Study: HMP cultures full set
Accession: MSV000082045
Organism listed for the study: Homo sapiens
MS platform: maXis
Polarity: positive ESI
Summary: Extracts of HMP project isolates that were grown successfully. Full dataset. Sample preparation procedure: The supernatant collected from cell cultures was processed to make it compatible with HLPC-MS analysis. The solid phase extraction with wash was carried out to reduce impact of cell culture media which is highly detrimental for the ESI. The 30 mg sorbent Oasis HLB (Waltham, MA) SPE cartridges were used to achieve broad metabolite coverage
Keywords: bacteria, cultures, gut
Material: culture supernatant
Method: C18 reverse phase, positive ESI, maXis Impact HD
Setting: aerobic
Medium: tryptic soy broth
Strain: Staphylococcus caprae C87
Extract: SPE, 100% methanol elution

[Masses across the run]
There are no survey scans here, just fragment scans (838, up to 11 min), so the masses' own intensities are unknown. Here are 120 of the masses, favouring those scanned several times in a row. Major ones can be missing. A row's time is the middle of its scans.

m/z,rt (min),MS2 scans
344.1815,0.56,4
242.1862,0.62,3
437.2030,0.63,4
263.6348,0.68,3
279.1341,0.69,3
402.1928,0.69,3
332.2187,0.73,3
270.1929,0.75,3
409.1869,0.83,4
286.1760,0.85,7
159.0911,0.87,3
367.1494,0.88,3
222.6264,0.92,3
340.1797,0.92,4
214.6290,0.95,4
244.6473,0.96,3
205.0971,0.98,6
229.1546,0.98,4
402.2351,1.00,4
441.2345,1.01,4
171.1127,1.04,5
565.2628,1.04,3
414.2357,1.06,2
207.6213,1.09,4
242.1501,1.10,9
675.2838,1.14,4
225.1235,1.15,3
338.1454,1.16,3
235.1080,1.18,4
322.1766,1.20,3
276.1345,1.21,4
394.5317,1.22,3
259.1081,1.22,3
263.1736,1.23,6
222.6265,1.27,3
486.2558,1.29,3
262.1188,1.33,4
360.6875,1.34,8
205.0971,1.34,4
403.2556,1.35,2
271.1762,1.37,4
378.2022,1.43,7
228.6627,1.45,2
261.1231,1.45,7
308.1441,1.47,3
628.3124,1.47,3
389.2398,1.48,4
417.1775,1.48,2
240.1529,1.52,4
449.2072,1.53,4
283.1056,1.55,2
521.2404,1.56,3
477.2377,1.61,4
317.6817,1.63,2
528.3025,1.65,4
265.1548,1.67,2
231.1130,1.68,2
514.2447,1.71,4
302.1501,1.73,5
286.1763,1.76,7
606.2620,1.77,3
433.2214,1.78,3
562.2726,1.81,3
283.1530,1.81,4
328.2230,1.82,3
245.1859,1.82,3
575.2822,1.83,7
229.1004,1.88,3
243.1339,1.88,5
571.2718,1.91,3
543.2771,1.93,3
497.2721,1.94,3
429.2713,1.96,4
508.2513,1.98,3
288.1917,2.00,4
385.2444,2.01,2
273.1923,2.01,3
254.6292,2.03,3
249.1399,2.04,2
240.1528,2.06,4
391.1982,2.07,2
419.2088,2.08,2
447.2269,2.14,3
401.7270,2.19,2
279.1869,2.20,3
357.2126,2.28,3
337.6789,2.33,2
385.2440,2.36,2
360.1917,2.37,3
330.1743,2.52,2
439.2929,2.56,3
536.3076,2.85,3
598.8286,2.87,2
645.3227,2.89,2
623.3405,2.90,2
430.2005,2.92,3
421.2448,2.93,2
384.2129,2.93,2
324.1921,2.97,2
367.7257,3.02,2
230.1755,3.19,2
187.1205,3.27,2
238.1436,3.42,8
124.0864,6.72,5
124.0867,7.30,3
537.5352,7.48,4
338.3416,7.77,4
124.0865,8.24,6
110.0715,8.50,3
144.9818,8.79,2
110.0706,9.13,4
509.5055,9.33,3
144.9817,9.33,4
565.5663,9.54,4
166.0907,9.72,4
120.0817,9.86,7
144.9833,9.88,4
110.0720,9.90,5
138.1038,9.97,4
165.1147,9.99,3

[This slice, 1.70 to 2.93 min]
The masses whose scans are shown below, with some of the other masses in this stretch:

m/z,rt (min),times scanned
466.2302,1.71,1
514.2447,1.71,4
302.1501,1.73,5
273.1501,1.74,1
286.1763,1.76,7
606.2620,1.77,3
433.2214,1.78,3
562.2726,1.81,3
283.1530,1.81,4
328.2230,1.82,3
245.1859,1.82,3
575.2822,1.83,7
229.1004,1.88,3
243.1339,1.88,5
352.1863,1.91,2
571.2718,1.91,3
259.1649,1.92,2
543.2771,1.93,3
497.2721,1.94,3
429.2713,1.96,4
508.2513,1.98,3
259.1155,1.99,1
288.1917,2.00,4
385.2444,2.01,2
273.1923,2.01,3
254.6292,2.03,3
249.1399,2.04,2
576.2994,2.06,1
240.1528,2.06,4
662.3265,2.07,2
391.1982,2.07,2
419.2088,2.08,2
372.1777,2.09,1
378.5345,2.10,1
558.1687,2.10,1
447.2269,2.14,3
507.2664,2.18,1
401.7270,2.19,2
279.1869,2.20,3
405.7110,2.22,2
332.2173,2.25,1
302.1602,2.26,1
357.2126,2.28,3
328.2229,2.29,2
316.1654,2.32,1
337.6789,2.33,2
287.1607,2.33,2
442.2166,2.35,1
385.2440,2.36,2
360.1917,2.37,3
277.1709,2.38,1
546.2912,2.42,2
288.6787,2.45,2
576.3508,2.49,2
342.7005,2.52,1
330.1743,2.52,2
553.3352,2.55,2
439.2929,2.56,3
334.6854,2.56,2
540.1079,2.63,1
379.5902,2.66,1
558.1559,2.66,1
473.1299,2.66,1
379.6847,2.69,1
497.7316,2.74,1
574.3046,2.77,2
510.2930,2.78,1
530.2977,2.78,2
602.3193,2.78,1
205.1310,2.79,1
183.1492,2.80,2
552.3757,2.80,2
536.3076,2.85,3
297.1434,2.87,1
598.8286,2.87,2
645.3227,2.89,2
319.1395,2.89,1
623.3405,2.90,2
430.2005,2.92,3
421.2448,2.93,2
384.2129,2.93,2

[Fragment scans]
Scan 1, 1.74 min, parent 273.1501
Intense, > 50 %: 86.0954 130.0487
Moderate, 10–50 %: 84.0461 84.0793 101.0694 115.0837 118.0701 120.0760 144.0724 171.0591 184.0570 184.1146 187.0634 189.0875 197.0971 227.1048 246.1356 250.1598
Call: By mass alone: 101.0694 C4H9N2O+, 84.0793 C5H10N+.

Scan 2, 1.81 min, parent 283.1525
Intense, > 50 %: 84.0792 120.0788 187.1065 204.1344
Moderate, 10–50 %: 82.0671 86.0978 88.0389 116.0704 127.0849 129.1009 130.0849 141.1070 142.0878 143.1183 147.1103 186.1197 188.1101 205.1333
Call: By mass alone: 143.1183 C7H15N2O+, 116.0704 C5H10NO2+, 88.0389 C3H6NO2+.

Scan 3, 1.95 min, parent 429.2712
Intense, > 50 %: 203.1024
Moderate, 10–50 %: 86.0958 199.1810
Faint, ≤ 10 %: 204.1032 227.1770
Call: Ion C20H37N4O6+, likely [M+H]+ of C20H36N4O6; structure open. (p = 0.98)

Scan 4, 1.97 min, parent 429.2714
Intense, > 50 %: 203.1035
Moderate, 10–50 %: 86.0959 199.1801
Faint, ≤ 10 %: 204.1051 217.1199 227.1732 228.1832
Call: Ion C20H37N4O6+, likely [M+H]+ of C20H36N4O6; structure open. (p = 0.97) Class: Polypeptides.

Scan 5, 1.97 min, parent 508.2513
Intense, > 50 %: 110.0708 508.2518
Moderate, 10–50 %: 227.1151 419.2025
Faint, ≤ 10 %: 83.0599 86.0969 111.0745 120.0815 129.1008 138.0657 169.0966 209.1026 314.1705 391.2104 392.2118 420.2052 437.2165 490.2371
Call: Ion C22H34N7O7+, likely [M+H]+ of C22H33N7O7; structure open. (p = 0.92).
Structure candidates for C22H33N7O7 [M+H]+, most likely first: 0.21 CCC(C)C(NC(=O)CNC(=O)C1CCC(=O)N1)C(=O)NC(Cc1cnc[nH]1)C(=O)NC(C)C(=O)O (in silico) | 0.79 none of these

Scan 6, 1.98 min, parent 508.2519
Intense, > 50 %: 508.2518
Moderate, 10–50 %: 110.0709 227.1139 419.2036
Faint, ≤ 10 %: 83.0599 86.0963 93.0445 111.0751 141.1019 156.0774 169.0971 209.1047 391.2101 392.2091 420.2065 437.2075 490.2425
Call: Peaks explained: 419.2036 C19H27N6O5+, 227.1139 C9H15N4O3+, 110.0709 C5H8N3+, 86.0963 C5H12N+. Ion C22H34N7O7+, likely [M+H]+ of C22H33N7O7; structure open. (p = 0.93). Class: Polypeptides.
Structure candidates for C22H33N7O7 [M+H]+, most likely first: 0.21 CCC(C)C(NC(=O)CNC(=O)C1CCC(=O)N1)C(=O)NC(Cc1cnc[nH]1)C(=O)NC(C)C(=O)O (in silico) | 0.79 none of these

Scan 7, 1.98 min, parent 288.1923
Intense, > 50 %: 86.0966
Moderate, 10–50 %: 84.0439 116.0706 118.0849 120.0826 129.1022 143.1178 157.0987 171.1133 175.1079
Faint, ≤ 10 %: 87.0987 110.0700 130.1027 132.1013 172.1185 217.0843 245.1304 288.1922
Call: Fragment formulas: 143.1178 C7H15N2O+, 86.0966 C5H12N+. Ion C13H26N3O4+, likely [M+H]+ of C13H25N3O4; structure open. (p = 0.95).
Structure candidates for C13H25N3O4 [M+H]+, most likely first: 0.10 Gly-Val-Leu, CC(C)CC(NC(=O)C(NC(=O)CN)C(C)C)C(=O)O | 0.08 Gly-Leu-Val, CC(C)CC(NC(=O)CN)C(=O)NC(C(=O)O)C(C)C | 0.07 Leu-Gly-Val, CC(C)CC(N)C(=O)NCC(=O)NC(C(=O)O)C(C)C | 0.06 Gly-Ile-Val, CCC(C)C(NC(=O)CN)C(=O)NC(C(=O)O)C(C)C | 0.05 Gly-Val-Ile, CCC(C)C(NC(=O)C(NC(=O)CN)C(C)C)C(=O)O | 0.64 none of these

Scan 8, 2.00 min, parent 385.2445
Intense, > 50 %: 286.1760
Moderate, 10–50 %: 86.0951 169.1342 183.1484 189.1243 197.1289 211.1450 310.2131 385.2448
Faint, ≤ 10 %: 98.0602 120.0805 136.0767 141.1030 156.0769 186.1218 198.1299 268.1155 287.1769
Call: Ion C18H33N4O5+, likely [M+H]+ of C18H32N4O5; structure open. (p = 0.97).
Structure candidates for C18H32N4O5 [M+H]+, most likely first: 0.15 CC(C)CC(NC(=O)C1CCCN1C(=O)C(N)C(C)C)C(=O)NCC(=O)O (in silico) | 0.04 CCC(C)C(NC(=O)C1CCCN1C(=O)C(N)C(C)C)C(=O)NCC(=O)O (in silico) | 0.81 none of these

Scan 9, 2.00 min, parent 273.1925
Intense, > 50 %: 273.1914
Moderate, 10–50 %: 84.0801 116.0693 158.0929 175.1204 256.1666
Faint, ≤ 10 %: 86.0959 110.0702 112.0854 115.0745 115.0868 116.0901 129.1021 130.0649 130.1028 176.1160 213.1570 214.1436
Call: Fragment formulas: 256.1666 C12H22N3O3+, 214.1436 C11H20NO3+, 116.0693 C5H10NO2+, 84.0801 C5H10N+. Ion C12H25N4O3+, likely [M+H]+ of C12H24N4O3; structure open. (p = 0.98).
Structure candidates for C12H24N4O3 [M+H]+, most likely first: 0.11 Arg-C6:0, CCCCCC(=O)NC(CCCNC(=N)N)C(=O)O (in silico) | 0.89 none of these

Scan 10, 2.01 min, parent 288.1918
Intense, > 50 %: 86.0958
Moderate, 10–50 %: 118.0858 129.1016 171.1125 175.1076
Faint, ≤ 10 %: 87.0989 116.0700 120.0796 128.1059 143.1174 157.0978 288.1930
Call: Ion C13H26N3O4+, likely [M+H]+ of C13H25N3O4; structure open. (p = 0.99).
Structure candidates for C13H25N3O4 [M+H]+, most likely first: 0.10 Gly-Val-Leu, CC(C)CC(NC(=O)C(NC(=O)CN)C(C)C)C(=O)O | 0.08 Gly-Leu-Val, CC(C)CC(NC(=O)CN)C(=O)NC(C(=O)O)C(C)C | 0.07 Leu-Gly-Val, CC(C)CC(N)C(=O)NCC(=O)NC(C(=O)O)C(C)C | 0.06 Gly-Ile-Val, CCC(C)C(NC(=O)CN)C(=O)NC(C(=O)O)C(C)C | 0.05 Gly-Val-Ile, CCC(C)C(NC(=O)C(NC(=O)CN)C(C)C)C(=O)O | 0.64 none of these

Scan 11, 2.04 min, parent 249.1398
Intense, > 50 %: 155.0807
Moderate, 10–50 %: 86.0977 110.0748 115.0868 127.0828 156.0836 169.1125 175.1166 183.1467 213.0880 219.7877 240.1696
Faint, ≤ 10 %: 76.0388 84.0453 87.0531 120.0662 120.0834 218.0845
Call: By mass alone: 115.0868 C5H11N2O+, 84.0453 C4H6NO+.

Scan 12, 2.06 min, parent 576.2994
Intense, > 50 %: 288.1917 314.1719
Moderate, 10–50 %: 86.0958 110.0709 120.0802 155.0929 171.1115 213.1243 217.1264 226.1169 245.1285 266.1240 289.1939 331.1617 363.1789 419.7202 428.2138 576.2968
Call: Ion C28H42N5O8+, likely [M+H]+ of C28H41N5O8; structure open. A better scan would help confirm this. (p = 0.70)

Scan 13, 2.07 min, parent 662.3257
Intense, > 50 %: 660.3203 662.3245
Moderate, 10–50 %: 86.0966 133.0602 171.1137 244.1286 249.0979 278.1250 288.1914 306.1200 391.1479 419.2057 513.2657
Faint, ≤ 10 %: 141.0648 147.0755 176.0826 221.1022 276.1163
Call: Peaks explained: 278.1250 C12H16N5O3+, 141.0648 C6H9N2O2+, 133.0602 C4H9N2O3+, 86.0966 C5H12N+. Best ion formula, uncertain: C29H44N9O9+. (p = 0.78)

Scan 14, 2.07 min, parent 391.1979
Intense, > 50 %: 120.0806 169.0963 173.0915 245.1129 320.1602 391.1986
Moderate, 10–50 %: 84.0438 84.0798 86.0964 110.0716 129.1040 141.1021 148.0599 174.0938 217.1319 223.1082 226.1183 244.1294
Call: Best ion formula, uncertain: C19H27N4O5+. (p = 0.72)

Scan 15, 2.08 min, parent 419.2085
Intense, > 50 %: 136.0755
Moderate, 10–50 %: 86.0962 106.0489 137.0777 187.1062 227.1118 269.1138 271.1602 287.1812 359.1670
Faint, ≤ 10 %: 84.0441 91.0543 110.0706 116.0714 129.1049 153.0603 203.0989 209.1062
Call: Best ion formula, uncertain: C24H27N4O3+. (p = 0.51)

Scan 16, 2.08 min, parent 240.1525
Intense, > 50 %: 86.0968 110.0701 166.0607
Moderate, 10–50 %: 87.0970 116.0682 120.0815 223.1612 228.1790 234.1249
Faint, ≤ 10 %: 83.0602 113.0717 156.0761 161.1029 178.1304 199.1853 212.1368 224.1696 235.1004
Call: By mass alone: 86.0968 C5H12N+, 83.0602 C4H7N2+.

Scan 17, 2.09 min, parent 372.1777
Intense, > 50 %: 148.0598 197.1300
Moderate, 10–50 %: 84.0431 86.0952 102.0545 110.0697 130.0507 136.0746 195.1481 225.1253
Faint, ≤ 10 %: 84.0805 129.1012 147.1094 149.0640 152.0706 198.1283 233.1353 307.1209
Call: Ion C16H26N3O7+, likely [M+H]+ of C16H25N3O7; structure open. (p = 0.88).
Structure candidates, most likely first: 0.15 CC(C)CC(NC(=O)C1CCC(=O)N1)C(=O)NC(CCC(=O)O)C(=O)O as [M+H]+ (in silico) | 0.10 Glu-Leu-Glu, CC(C)CC(NC(=O)C(N)CCC(=O)O)C(=O)NC(CCC(=O)O)C(=O)O as [M+H-H2O]+ | 0.75 none of these

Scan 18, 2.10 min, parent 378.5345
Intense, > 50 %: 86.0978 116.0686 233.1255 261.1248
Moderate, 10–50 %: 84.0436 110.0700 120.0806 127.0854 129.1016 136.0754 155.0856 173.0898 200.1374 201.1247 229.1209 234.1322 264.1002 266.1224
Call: By mass alone: 155.0856 C12H11+.

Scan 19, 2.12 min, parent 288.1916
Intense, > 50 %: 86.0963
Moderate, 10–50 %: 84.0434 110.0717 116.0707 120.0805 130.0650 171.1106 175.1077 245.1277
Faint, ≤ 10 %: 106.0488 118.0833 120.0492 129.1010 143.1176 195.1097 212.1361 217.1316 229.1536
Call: Ion C13H26N3O4+, likely [M+H]+ of C13H25N3O4; structure open. (p = 0.92).
Structure candidates for C13H25N3O4 [M+H]+, most likely first: 0.27 Leu-Gly-Val, CC(C)CC(N)C(=O)NCC(=O)NC(C(=O)O)C(C)C | 0.17 Ile-Gly-Val, CCC(C)C(N)C(=O)NCC(=O)NC(C(=O)O)C(C)C | 0.56 none of these

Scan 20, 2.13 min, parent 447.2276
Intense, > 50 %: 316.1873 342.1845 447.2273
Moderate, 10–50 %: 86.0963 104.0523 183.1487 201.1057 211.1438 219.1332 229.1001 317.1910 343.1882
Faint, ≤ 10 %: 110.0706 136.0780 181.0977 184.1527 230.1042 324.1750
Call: Ion C19H35N4O6S+, likely [M+H]+ of C19H34N4O6S; structure open. (p = 0.98).
Structure candidates for C19H34N4O6S [M+H]+, most likely first: 0.08 CSCCC(N)C(=O)N1CCCC1C(=O)NC(CC(C)C)C(=O)NC(CO)C(=O)O (in silico) | 0.07 CCC(C)C(NC(=O)C1CCCN1C(=O)C(N)CCSC)C(=O)NC(CO)C(=O)O (in silico) | 0.85 none of these

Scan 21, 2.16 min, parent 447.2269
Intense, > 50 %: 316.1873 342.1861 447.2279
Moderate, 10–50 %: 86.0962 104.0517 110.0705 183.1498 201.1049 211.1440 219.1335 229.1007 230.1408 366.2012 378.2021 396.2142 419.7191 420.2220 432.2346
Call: Fragments: 366.2012 C18H28N3O5+, 342.1861 C16H28N3O3S+, 201.1049 C9H17N2OS+, 86.0962 C5H12N+. Ion C19H35N4O6S+, likely [M+H]+ of C19H34N4O6S; structure open. (p = 0.98)

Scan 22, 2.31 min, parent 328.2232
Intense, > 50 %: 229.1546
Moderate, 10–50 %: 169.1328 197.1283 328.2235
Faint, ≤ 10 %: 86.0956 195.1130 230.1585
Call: Ion C16H30N3O4+, likely [M+H]+ of C16H29N3O4; structure open. (p = 0.99).
Structure candidates for C16H29N3O4 [M+H]+, most likely first: 0.50 Diprotin B, CC(C)CC(NC(=O)C1CCCN1C(=O)C(N)C(C)C)C(=O)O | 0.31 CCC(C)C(NC(=O)C1CCCN1C(=O)C(N)C(C)C)C(=O)O | 0.19 none of these

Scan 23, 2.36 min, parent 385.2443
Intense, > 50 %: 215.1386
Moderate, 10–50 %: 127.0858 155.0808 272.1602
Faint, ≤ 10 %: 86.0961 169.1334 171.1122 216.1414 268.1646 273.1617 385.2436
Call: Ion C18H33N4O5+, likely [M+H]+ of C18H32N4O5; structure open. (p = 0.99).
Structure candidates for C18H32N4O5 [M+H]+, most likely first: 0.11 CCC(C)C(N)C(=O)NCC(=O)N1CCCC1C(=O)NC(C(=O)O)C(C)C (in silico) | 0.11 CC(C)CC(N)C(=O)NCC(=O)N1CCCC1C(=O)NC(C(=O)O)C(C)C (in silico) | 0.78 none of these

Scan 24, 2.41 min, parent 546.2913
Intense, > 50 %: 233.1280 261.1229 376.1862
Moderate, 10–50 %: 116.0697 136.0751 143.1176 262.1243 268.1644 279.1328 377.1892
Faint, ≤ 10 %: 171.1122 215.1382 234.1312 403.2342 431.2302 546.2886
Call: Assigned product ions: 376.1862 C19H26N3O5+, 268.1644 C13H22N3O3+, 261.1229 C14H17N2O3+, 233.1280 C13H17N2O2+, 136.0751 C8H10NO+, 116.0697 C5H10NO2+. Ion C27H40N5O7+, likely [M+H]+ of C27H39N5O7; structure open. (p = 1.00).
Structure candidates for C27H39N5O7 [M+H]+, most likely first: 0.09 CC(N)C(=O)NC(C(=O)N1CCCC1C(=O)NC(Cc1ccc(O)cc1)C(=O)N1CCCC1C(=O)O)C(C)C | 0.03 CCC(C)C(NC(=O)CN)C(=O)N1CCCC1C(=O)NC(Cc1ccc(O)cc1)C(=O)N1CCCC1C(=O)O (in silico) | 0.88 none of these

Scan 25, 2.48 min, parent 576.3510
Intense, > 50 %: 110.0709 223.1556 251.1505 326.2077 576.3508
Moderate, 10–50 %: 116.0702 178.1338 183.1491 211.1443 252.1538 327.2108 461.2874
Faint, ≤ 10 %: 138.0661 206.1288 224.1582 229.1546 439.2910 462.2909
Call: Ion C28H46N7O6+, likely [M+H]+ of C28H45N7O6; structure open. (p = 1.00). Class: Polypeptides.
Structure candidates for C28H45N7O6 [M+H]+, most likely first: 0.13 CC(C)CC(NC(=O)C1CCCN1C(=O)C(CC(C)C)NC(=O)C(N)Cc1cnc[nH]1)C(=O)N1CCCC1C(=O)O | 0.04 CCC(C)C(NC(=O)C1CCCN1C(=O)C(NC(=O)C(N)Cc1cnc[nH]1)C(C)CC)C(=O)N1CCCC1C(=O)O (in silico) | 0.03 CCC(C)C(NC(=O)C(N)Cc1cnc[nH]1)C(=O)N1CCCC1C(=O)NC(CC(C)C)C(=O)N1CCCC1C(=O)O (in silico) | 0.80 none of these

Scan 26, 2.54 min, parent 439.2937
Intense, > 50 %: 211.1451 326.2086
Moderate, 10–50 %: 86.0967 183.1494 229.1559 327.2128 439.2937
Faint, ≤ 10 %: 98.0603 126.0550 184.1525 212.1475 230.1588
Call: Fragment formulas: 183.1494 C10H19N2O+, 98.0603 C5H8NO+, 86.0967 C5H12N+. Ion C22H39N4O5+, likely [M+H]+ of C22H38N4O5; structure open. (p = 0.99). Class: Polypeptides.
Structure candidates for C22H38N4O5 [M+H]+, most likely first: 0.09 CC(C)CC(N)C(=O)N1CCCC1C(=O)N1CCCC1C(=O)NC(CC(C)C)C(=O)O | 0.07 CCC(C)C(N)C(=O)N1CCCC1C(=O)N1CCCC1C(=O)NC(CC(C)C)C(=O)O (in silico) | 0.04 CCC(C)C(NC(=O)C1CCCN1C(=O)C1CCCN1C(=O)C(N)CC(C)C)C(=O)O (in silico) | 0.04 CCC(C)C(N)C(=O)N1CCCC1C(=O)N1CCCC1C(=O)NC(C(=O)O)C(C)CC (in silico) | 0.76 none of these

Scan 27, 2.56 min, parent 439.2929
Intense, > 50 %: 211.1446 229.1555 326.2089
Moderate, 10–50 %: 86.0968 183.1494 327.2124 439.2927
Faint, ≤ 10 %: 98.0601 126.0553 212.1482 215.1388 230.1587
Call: Ion C22H39N4O5+, likely [M+H]+ of C22H38N4O5; structure open. (p = 0.98). Class: Polypeptides.
Structure candidates for C22H38N4O5 [M+H]+, most likely first: 0.09 CC(C)CC(N)C(=O)N1CCCC1C(=O)N1CCCC1C(=O)NC(CC(C)C)C(=O)O | 0.07 CCC(C)C(N)C(=O)N1CCCC1C(=O)N1CCCC1C(=O)NC(CC(C)C)C(=O)O (in silico) | 0.04 CCC(C)C(NC(=O)C1CCCN1C(=O)C1CCCN1C(=O)C(N)CC(C)C)C(=O)O (in silico) | 0.04 CCC(C)C(N)C(=O)N1CCCC1C(=O)N1CCCC1C(=O)NC(C(=O)O)C(C)CC (in silico) | 0.76 none of these

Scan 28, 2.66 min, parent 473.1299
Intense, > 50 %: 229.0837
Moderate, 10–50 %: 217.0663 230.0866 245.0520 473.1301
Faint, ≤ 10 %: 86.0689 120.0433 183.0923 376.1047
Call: Tentative formulas, best first: C21H21N4O9+, score 0.09.

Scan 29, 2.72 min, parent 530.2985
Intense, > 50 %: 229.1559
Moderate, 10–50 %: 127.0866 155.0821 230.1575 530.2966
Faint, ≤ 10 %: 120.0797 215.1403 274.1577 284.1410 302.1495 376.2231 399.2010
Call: Assigned product ions: 155.0821 C7H11N2O2+, 127.0866 C6H11N2O+. Ion C27H40N5O6+, likely [M+H]+ of C27H39N5O6; structure open. (p = 0.97).
Structure candidates for C27H39N5O6 [M+H]+, most likely first: 0.49 CCC(C)C(NC(=O)C1CCCN1C(=O)C(Cc1ccccc1)NC(=O)C1CCCN1C(=O)CN)C(=O)O | 0.21 CC(C)CC(NC(=O)C1CCCN1C(=O)C(Cc1ccccc1)NC(=O)C1CCCN1C(=O)CN)C(=O)O | 0.30 none of these

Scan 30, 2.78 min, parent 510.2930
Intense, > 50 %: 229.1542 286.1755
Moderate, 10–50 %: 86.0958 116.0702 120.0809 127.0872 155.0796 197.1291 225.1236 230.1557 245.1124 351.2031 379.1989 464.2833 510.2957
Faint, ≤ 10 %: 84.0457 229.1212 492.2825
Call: Ion C24H40N5O7+, likely [M+H]+ of C24H39N5O7; structure open. (p = 0.92)

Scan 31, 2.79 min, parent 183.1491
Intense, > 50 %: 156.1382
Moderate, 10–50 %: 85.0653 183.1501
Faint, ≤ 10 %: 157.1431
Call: Ion C10H19N2O+, likely [M+H]+ of C10H18N2O; structure open. (p = 0.98)

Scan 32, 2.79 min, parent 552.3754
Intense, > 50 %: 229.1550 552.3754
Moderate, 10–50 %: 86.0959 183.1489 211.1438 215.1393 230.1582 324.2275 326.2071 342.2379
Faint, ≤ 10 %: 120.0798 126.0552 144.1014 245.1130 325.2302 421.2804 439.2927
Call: Assigned ions: 324.2275 C17H30N3O3+, 229.1550 C11H21N2O3+, 211.1438 C11H19N2O2+. Ion C28H50N5O6+, likely [M+H]+ of C28H49N5O6; structure open. (p = 0.96).
Structure candidates for C28H49N5O6 [M+H]+, most likely first: 0.33 CC(C)CC(N)C(=O)N1CCCC1C(=O)NC(CC(C)C)C(=O)N1CCCC1C(=O)NC(CC(C)C)C(=O)O | 0.10 CCC(C)C(N)C(=O)N1CCCC1C(=O)NC(C(=O)N1CCCC1C(=O)NC(C(=O)O)C(C)CC)C(C)CC (in silico) | 0.57 none of these

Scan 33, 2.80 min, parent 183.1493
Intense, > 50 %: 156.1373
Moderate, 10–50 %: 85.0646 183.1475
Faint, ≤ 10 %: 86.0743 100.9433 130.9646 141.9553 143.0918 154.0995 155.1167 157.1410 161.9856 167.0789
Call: Fragment formulas: 156.1373 C9H18NO+, 155.1167 C8H15N2O+, 85.0646 C5H9O+. Ion C10H19N2O+, likely [M+H]+ of C10H18N2O; structure open. (p = 0.90).
Structure candidates for C10H18N2O [M+H]+, most likely first: 0.04 2-methyl-2-(oxolan-2-ylmethylamino)butanenitrile, CCC(C)(C#N)NCC1CCCO1 | 0.03 2-(oxolan-2-ylmethylamino)pentanenitrile, CCCC(C#N)NCC1CCCO1 | 0.03 CN(CC1CCCO1)C(C)(C)C#N | 0.90 none of these

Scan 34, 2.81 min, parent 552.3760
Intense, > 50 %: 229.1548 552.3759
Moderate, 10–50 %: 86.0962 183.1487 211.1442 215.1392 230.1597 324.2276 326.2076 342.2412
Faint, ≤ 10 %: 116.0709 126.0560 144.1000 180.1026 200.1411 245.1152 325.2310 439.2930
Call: Fragments: 229.1548 C11H21N2O3+, 211.1442 C11H19N2O2+. Ion C28H50N5O6+, likely [M+H]+ of C28H49N5O6; structure open. (p = 0.95).
Structure candidates for C28H49N5O6 [M+H]+, most likely first: 0.33 CC(C)CC(N)C(=O)N1CCCC1C(=O)NC(CC(C)C)C(=O)N1CCCC1C(=O)NC(CC(C)C)C(=O)O | 0.10 CCC(C)C(N)C(=O)N1CCCC1C(=O)NC(C(=O)N1CCCC1C(=O)NC(C(=O)O)C(C)CC)C(C)CC (in silico) | 0.57 none of these

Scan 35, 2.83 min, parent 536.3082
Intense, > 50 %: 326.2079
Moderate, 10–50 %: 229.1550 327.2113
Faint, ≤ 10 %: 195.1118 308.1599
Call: Ion C26H42N5O7+, likely [M+H]+ of C26H41N5O7; structure open. (p = 0.98). Class: Polypeptides.
Structure candidates for C26H41N5O7 [M+H]+, most likely first: 0.10 CCC(C)C(NC(=O)C1CCCN1C(=O)C1CCCN1C(=O)C(NC(=O)C1CCC(=O)N1)C(C)C)C(=O)O (in silico) | 0.06 CC(C)CC(NC(=O)C1CCCN1C(=O)C1CCCN1C(=O)C(NC(=O)C1CCC(=O)N1)C(C)C)C(=O)O (in silico) | 0.84 none of these

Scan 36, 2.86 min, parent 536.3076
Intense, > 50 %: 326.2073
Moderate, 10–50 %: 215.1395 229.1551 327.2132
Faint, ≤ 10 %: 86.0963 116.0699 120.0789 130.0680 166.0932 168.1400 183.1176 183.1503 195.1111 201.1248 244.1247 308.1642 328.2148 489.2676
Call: Assigned ions: 326.2073 C16H28N3O4+, 229.1551 C11H21N2O3+. The ion is C26H42N5O7+. (p = 0.95)

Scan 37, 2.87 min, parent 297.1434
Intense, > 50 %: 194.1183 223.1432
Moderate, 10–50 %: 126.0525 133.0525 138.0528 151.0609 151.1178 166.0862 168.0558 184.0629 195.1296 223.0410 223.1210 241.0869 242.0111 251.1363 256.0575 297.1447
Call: Tentative formulas, best first: C14H21N2O5+, score 0.60. Top candidate: [M+H]+ of C14H20N2O5. Precursor loses CH2O2 to 251.1363, C2H2O3 to 223.1432.

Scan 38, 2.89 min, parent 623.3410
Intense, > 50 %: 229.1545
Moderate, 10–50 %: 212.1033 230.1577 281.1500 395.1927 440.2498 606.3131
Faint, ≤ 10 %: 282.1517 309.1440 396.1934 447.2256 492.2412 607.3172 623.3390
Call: Assigned product ions: 606.3131 C29H44N5O9+, 395.1927 C18H27N4O6+, 229.1545 C11H21N2O3+, 212.1033 C9H14N3O3+. Ion C29H47N6O9+, likely [M+H]+ of C29H46N6O9; structure open. (p = 0.96)

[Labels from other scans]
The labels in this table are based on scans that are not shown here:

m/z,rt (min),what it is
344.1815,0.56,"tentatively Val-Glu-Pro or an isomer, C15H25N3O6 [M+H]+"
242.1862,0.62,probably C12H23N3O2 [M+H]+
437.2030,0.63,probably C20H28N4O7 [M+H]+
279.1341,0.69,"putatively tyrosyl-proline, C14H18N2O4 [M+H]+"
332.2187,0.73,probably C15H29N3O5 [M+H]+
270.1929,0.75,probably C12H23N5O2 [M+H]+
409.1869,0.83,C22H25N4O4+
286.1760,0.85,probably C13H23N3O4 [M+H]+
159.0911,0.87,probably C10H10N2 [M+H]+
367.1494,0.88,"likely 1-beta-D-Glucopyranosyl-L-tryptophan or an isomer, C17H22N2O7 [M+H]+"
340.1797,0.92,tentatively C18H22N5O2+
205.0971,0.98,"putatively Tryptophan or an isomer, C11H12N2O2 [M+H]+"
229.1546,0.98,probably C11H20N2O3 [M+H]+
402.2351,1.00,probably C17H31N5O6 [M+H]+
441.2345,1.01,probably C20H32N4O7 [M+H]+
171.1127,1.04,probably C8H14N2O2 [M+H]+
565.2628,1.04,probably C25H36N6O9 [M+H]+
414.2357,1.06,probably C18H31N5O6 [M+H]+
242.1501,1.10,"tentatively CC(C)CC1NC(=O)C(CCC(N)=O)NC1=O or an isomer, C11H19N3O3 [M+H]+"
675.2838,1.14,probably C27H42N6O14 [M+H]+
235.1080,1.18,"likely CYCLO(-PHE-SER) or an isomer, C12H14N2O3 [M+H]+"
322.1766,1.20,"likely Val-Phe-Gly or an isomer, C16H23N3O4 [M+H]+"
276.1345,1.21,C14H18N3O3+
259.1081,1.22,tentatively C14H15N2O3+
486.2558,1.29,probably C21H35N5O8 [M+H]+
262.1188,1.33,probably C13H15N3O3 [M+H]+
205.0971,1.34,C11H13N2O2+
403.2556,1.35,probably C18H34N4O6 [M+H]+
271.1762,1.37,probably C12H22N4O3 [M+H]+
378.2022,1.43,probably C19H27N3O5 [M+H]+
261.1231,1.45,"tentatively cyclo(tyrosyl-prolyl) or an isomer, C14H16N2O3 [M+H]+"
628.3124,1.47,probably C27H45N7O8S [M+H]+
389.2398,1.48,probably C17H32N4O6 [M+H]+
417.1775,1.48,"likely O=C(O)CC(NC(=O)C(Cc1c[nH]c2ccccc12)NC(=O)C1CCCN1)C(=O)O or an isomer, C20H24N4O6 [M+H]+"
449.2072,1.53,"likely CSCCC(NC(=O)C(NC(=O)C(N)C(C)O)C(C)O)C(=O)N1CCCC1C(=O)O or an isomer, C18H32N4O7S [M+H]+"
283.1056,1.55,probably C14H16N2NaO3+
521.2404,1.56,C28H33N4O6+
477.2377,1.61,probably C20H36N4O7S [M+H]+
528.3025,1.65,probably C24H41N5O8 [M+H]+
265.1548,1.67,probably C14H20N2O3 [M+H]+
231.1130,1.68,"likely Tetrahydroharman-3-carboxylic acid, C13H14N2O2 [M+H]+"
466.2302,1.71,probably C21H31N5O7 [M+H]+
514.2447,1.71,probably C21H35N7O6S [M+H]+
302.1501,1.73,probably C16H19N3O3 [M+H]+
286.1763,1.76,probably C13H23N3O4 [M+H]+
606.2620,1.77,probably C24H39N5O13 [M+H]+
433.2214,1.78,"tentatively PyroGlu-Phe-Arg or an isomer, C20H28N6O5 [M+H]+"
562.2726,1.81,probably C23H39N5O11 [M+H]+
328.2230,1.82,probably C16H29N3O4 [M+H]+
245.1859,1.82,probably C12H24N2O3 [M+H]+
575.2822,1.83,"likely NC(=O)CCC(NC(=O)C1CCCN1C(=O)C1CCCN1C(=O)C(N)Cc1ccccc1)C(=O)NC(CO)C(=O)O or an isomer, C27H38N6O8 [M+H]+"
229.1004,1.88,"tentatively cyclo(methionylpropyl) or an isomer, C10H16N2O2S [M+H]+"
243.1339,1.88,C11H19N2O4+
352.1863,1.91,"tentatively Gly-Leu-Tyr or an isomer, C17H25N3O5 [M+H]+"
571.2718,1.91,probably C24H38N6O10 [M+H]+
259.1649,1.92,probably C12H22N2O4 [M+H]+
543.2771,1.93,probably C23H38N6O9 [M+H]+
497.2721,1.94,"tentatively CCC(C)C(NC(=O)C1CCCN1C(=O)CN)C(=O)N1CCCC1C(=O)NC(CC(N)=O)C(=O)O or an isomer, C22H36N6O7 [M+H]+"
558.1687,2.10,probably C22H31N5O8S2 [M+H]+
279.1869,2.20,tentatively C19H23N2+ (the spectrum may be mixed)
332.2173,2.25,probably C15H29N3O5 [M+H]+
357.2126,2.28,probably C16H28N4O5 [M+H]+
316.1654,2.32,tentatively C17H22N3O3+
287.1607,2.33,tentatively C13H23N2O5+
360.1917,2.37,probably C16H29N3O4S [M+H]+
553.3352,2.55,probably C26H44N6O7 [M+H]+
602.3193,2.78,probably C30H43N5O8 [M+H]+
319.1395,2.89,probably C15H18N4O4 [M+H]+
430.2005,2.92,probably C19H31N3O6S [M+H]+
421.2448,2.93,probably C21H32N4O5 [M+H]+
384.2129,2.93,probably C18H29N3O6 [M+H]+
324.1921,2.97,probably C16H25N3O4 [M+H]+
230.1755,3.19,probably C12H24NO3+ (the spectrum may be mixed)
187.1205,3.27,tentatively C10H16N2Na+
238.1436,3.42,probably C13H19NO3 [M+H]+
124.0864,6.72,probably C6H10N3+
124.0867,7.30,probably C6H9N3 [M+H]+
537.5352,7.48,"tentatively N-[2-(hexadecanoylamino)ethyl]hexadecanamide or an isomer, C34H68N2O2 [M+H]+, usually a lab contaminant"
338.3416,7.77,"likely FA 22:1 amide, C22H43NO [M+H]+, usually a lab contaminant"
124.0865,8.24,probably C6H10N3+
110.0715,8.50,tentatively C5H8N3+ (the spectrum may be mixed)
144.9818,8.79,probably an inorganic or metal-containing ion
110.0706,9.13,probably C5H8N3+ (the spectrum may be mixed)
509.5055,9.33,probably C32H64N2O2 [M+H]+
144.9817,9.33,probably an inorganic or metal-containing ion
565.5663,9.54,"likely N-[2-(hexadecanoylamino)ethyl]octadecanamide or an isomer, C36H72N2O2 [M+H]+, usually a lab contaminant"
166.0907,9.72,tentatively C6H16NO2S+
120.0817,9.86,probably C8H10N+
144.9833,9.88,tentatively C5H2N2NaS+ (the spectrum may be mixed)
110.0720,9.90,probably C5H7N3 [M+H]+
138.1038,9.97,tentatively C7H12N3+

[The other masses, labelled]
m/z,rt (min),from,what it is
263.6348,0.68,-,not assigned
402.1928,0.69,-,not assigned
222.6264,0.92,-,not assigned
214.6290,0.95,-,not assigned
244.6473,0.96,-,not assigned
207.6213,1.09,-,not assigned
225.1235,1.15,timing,probably [M+H-NH3]+ of the molecule that gives 242.1501 (tentatively CC(C)CC1NC(=O)C(CCC(N)=O)NC1=O or an isomer)
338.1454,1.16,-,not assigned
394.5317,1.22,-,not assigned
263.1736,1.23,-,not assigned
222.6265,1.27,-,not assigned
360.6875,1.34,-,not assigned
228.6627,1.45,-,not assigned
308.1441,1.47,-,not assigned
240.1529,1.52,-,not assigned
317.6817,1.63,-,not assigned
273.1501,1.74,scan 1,not assigned
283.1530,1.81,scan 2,not assigned
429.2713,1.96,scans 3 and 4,probably C20H36N4O6 [M+H]+
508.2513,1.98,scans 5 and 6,probably C22H33N7O7 [M+H]+
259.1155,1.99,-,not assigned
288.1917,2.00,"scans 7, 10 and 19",probably C13H25N3O4 [M+H]+
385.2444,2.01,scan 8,probably C18H32N4O5 [M+H]+
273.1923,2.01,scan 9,probably C12H24N4O3 [M+H]+
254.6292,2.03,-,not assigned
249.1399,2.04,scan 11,not assigned
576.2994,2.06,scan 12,probably C28H41N5O8 [M+H]+
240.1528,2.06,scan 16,not assigned
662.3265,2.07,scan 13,tentatively C29H44N9O9+
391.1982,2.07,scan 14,tentatively C19H27N4O5+
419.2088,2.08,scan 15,tentatively C24H27N4O3+
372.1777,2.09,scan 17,probably C16H25N3O7 [M+H]+
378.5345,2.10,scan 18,not assigned
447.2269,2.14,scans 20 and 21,probably C19H34N4O6S [M+H]+
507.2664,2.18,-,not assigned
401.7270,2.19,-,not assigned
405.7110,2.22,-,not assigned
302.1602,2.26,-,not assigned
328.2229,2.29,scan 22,probably C16H29N3O4 [M+H]+
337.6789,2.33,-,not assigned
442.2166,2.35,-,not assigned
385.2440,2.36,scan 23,probably C18H32N4O5 [M+H]+
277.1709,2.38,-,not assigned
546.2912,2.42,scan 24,probably C27H39N5O7 [M+H]+
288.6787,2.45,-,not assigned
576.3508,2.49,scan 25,probably C28H45N7O6 [M+H]+
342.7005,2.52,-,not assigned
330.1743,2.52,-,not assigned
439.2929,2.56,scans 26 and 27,probably C22H38N4O5 [M+H]+
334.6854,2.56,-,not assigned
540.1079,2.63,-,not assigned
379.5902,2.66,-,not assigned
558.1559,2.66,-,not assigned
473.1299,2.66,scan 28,not assigned
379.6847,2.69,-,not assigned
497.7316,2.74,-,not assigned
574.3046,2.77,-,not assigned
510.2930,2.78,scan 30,probably C24H39N5O7 [M+H]+
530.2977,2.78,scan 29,probably C27H39N5O6 [M+H]+
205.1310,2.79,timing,probably [M+Na]+ of the molecule that gives 183.1492 (C10H18N2O)
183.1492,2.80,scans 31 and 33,probably C10H18N2O [M+H]+
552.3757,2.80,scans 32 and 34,probably C28H49N5O6 [M+H]+
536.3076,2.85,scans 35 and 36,probably C26H41N5O7 [M+H]+
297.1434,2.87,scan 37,not assigned
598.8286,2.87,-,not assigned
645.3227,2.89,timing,probably [M+Na]+ of the molecule that gives 623.3405 (C29H46N6O9)
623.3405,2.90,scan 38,probably C29H46N6O9 [M+H]+
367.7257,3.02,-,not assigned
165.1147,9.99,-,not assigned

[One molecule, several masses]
- At 1.10 min, 2 masses probably come from one molecule, tentatively CC(C)CC1NC(=O)C(CCC(N)=O)NC1=O or an isomer (C11H19N3O3): 242.1501 [M+H]+ and 225.1235 [M+H-NH3]+.
- At 2.80 min, 2 masses probably come from one molecule, C10H18N2O: 183.1492 [M+H]+ and 205.1310 [M+Na]+.
- At 2.90 min, 2 masses probably come from one molecule, C29H46N6O9: 623.3405 [M+H]+ and 645.3227 [M+Na]+.